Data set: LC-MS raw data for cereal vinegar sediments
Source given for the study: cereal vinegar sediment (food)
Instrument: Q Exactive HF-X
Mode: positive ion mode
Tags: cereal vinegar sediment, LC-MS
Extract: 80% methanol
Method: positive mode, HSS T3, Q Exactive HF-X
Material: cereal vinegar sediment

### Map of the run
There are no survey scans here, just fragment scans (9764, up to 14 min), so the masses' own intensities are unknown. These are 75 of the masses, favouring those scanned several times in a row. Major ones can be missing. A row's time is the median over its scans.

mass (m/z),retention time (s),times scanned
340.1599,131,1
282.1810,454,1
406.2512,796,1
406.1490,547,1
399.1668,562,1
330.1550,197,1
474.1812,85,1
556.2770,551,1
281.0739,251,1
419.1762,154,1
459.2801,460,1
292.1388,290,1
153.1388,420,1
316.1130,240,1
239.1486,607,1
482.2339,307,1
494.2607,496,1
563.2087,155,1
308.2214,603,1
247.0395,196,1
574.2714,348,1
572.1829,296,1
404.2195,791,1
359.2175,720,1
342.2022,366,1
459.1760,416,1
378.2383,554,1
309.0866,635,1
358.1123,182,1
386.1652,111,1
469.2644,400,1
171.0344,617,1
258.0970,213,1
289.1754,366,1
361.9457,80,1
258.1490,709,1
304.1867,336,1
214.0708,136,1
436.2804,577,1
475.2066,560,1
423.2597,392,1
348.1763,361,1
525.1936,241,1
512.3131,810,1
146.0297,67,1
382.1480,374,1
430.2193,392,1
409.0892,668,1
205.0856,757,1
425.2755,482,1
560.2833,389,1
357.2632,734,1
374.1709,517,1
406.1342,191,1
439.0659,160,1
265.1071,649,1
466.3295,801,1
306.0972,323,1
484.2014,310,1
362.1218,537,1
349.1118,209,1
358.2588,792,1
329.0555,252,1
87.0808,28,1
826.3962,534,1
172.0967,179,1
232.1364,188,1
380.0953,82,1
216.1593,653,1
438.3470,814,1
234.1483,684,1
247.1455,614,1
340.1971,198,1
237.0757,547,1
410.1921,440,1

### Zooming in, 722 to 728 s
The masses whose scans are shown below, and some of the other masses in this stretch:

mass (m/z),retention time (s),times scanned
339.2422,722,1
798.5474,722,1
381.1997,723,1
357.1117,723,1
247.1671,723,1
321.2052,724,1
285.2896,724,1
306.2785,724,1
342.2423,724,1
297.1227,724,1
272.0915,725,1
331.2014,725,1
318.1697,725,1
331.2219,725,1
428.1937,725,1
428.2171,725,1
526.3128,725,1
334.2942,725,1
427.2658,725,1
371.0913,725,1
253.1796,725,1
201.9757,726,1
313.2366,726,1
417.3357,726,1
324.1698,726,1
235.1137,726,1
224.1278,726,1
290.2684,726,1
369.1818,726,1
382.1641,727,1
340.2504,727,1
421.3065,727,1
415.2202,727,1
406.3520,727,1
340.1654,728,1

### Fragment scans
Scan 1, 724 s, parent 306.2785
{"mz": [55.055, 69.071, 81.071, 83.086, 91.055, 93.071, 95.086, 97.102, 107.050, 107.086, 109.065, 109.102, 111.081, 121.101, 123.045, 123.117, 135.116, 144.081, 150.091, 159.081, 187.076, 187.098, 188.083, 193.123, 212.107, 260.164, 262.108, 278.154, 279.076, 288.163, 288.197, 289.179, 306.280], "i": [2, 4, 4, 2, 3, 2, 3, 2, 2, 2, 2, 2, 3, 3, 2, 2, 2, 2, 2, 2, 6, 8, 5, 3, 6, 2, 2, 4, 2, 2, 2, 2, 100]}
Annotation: Ion formula probably C20H36NO+. This scan alone may not settle the call.

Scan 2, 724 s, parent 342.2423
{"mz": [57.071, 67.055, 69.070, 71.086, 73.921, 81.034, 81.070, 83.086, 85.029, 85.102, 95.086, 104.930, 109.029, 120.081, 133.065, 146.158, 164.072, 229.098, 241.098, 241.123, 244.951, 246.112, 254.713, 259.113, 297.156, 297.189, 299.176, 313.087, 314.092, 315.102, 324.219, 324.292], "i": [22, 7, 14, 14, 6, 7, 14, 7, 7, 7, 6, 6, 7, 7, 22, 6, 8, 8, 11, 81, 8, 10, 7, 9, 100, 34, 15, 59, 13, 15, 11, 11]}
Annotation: Fragments with one fitting formula: 120.081 C8H10N+, 109.029 C6H5O2+, 95.086 C7H11+, 85.102 C6H13+, 85.029 C4H5O2+, 83.086 C6H11+, 81.070 C6H9+, 81.034 C5H5O+, 71.086 C5H11+, 69.070 C5H9+, 67.055 C5H7+. No formula scored well. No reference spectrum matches.

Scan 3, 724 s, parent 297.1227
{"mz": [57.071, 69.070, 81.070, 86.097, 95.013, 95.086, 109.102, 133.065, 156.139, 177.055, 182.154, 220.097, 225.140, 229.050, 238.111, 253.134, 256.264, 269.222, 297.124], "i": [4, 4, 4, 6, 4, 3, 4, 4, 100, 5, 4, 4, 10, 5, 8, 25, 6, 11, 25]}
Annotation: Losses from the precursor: CO2 to 253.134. Fragments with one fitting formula: 156.139 C9H18NO+, 86.097 C5H12N+. No formula scored well. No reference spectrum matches.

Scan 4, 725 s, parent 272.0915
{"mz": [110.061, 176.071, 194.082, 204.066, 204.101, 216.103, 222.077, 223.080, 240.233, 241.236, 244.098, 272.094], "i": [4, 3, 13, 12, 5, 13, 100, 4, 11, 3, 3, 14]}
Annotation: Ranked ion formulas (unconfirmed): C15H14NO4+ 0.87. The first would be C15H13NO4 as [M+H]+. If C15H14NO4+: peaks explained: 222.077 C11H12NO4+, 216.103 C13H14NO2+, 204.066 C11H10NO3+. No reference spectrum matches.

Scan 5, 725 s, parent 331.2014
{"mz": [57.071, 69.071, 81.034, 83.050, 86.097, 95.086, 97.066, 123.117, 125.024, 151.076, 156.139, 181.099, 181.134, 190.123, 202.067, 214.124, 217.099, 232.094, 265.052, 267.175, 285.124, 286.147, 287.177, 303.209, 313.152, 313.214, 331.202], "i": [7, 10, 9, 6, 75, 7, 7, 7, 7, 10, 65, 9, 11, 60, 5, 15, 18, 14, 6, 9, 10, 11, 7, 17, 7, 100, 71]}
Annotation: Losses from the precursor: CO to 303.209. Fragments with one fitting formula: 156.139 C9H18NO+, 125.024 C6H5O3+, 123.117 C9H15+, 97.066 C6H9O+, 95.086 C7H11+, 86.097 C5H12N+, 83.050 C5H7O+, 81.034 C5H5O+. Often a marker: 86.097 (leucine or isoleucine immonium); isomers are possible. No formula scored well. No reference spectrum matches.

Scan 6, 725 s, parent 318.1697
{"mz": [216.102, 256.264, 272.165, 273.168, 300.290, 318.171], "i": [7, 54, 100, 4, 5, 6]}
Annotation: Ion formula probably C18H24NO4+. Another ion of the same compound would help confirm this. Estimated probability 0.85.
Annotated peaks: 318.171 C18H24NO4+ precursor; 272.165 C17H22NO2+; 216.102 C13H14NO2+

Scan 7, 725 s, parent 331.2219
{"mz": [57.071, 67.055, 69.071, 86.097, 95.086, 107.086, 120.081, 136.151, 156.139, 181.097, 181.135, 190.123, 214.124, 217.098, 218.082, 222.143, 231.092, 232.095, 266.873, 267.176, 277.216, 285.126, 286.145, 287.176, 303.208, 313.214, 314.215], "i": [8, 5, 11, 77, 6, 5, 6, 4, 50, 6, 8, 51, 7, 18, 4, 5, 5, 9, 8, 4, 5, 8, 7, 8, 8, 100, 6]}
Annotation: Losses from the precursor: H2O to 313.214. Ranked ion formulas (unconfirmed): C16H31N2O5+ 0.84. The first would be C16H30N2O5 as [M+H]+. If C16H31N2O5+: peaks explained: 313.214 C16H29N2O4+, 214.124 C14H16NO+, 181.135 C10H17N2O+, 156.139 C9H18NO+, 120.081 C8H10N+, 107.086 C8H11+, 95.086 C7H11+, 86.097 C5H12N+, 69.071 C5H9+, 67.055 C5H7+, 57.071 C4H9+. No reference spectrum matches.

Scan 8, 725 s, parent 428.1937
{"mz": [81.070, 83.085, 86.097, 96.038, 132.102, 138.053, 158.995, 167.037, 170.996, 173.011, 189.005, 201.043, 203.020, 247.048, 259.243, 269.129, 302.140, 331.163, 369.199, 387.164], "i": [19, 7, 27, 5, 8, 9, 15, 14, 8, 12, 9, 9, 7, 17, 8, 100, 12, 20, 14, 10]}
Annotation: Fragments with one fitting formula: 132.102 C6H14NO2+, 86.097 C5H12N+, 83.085 C6H11+, 81.070 C6H9+. Often a marker: 86.097 (leucine or isoleucine immonium); isomers are possible. No formula scored well. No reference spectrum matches.

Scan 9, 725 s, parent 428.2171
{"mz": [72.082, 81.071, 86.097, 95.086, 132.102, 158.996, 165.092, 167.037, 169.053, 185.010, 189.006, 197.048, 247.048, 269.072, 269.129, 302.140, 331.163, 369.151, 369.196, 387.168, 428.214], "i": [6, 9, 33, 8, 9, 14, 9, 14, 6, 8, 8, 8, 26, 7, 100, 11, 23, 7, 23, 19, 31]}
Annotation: Fragments with one fitting formula: 165.092 C10H13O2+, 95.086 C7H11+, 86.097 C5H12N+, 81.071 C6H9+, 72.082 C4H10N+. Often a marker: 86.097 (leucine or isoleucine immonium); isomers are possible. No formula scored well. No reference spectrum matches.

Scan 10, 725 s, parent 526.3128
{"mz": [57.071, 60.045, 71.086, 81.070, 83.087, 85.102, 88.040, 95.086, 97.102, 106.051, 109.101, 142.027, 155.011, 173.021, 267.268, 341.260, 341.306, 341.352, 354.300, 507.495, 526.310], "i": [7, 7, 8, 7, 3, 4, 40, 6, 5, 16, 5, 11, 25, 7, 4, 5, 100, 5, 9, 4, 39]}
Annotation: Tentatively the lipid LPS 18:0 (C24H48NO9P, [M+H]+). Estimated probability 0.68.
Annotated peaks: 526.310 C24H49NO9P+ precursor; 341.306 C21H41O3+; 173.021 C3H10O6P+; 155.011 C3H8O5P+; 142.027 C2H9NO4P+; 109.101 C8H13+; 106.051 C3H8NO3+; 97.102 C7H13+; 95.086 C7H11+; 88.040 C3H6NO2+; 85.102 C6H13+; 81.070 C6H9+; 71.086 C5H11+; 60.045 C2H6NO+; 57.071 C4H9+

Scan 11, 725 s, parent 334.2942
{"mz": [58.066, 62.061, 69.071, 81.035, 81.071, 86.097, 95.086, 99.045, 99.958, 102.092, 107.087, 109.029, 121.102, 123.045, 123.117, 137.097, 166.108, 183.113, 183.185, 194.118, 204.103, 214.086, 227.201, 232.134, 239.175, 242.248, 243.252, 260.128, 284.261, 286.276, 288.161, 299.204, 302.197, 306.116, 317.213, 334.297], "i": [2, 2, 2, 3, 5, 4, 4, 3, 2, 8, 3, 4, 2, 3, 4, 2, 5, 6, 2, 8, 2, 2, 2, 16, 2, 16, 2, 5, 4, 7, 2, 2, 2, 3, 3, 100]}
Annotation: Ion formula probably C18H40NO4+. This scan alone may not settle the call.

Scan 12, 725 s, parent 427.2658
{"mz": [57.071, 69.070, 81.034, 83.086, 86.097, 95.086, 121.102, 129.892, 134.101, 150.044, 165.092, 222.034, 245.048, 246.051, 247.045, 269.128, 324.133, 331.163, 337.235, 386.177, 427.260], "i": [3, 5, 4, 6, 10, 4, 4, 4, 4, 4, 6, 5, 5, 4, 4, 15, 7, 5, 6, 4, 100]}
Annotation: Fragments with one fitting formula: 121.102 C9H13+, 95.086 C7H11+, 86.097 C5H12N+, 83.086 C6H11+, 81.034 C5H5O+, 69.070 C5H9+. Often a marker: 86.097 (leucine or isoleucine immonium); isomers are possible. No formula scored well. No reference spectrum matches.

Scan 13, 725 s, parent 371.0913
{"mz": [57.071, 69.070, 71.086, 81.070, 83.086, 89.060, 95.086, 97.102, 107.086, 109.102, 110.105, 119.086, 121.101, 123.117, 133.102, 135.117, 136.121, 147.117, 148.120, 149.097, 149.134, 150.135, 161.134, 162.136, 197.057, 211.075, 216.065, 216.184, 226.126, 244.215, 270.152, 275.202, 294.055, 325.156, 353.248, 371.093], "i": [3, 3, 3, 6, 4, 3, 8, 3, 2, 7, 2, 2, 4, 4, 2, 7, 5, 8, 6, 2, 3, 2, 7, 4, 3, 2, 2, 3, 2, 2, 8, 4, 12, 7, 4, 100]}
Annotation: Fragments with one fitting formula: 149.097 C10H13O+, 147.117 C11H15+, 135.117 C10H15+, 133.102 C10H13+, 123.117 C9H15+, 121.101 C9H13+, 119.086 C9H11+, 109.102 C8H13+, 107.086 C8H11+, 97.102 C7H13+, 95.086 C7H11+, 89.060 C4H9O2+, 83.086 C6H11+, 81.070 C6H9+, 71.086 C5H11+, 69.070 C5H9+, 57.071 C4H9+. Often a marker: 89.060 (polyethylene glycol unit); isomers are possible. No formula scored well. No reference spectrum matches.

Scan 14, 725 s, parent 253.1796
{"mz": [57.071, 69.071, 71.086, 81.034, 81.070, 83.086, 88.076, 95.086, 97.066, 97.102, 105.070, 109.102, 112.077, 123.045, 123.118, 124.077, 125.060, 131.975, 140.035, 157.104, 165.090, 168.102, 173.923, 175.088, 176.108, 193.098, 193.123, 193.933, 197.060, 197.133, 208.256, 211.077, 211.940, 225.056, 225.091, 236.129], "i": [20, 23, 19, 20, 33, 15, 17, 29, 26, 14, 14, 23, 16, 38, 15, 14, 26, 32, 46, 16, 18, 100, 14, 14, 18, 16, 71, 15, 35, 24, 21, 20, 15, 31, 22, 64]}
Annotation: The ion is C15H25O3+.

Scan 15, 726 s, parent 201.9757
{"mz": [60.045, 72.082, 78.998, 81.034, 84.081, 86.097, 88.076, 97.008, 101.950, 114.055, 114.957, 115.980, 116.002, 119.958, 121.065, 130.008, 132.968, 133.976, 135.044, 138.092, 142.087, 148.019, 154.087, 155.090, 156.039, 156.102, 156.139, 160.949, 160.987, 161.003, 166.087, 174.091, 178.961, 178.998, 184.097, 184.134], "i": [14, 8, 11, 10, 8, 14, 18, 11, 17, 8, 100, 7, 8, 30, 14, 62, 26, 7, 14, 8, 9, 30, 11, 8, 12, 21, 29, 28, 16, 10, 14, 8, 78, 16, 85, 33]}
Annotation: No formula scored well. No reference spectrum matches.

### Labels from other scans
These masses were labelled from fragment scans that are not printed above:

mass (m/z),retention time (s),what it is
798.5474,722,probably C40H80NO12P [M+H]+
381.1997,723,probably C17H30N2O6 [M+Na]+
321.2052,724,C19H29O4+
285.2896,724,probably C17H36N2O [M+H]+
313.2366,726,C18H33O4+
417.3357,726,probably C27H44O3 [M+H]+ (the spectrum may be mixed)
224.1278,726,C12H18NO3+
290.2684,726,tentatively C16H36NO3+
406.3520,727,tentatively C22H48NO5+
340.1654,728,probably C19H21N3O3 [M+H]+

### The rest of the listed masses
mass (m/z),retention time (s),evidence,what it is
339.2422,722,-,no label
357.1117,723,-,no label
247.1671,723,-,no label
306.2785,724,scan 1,tentatively C20H36NO+
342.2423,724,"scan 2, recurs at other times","no label (perhaps background, or a peak's tail)"
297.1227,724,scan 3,no label
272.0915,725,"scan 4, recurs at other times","no label (perhaps background, or a peak's tail)"
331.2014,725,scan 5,no label
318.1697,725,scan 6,tentatively C18H24NO4+
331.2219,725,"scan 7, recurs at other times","no label (perhaps background, or a peak's tail)"
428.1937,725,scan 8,no label
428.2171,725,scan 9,no label
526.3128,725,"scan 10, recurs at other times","tentatively LPS 18:0, C24H48NO9P [M+H]+ (perhaps background, or a peak's tail)"
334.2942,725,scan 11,tentatively C18H40NO4+
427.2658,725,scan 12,no label
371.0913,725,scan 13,no label
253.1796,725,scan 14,probably C15H25O3+
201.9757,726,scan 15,no label
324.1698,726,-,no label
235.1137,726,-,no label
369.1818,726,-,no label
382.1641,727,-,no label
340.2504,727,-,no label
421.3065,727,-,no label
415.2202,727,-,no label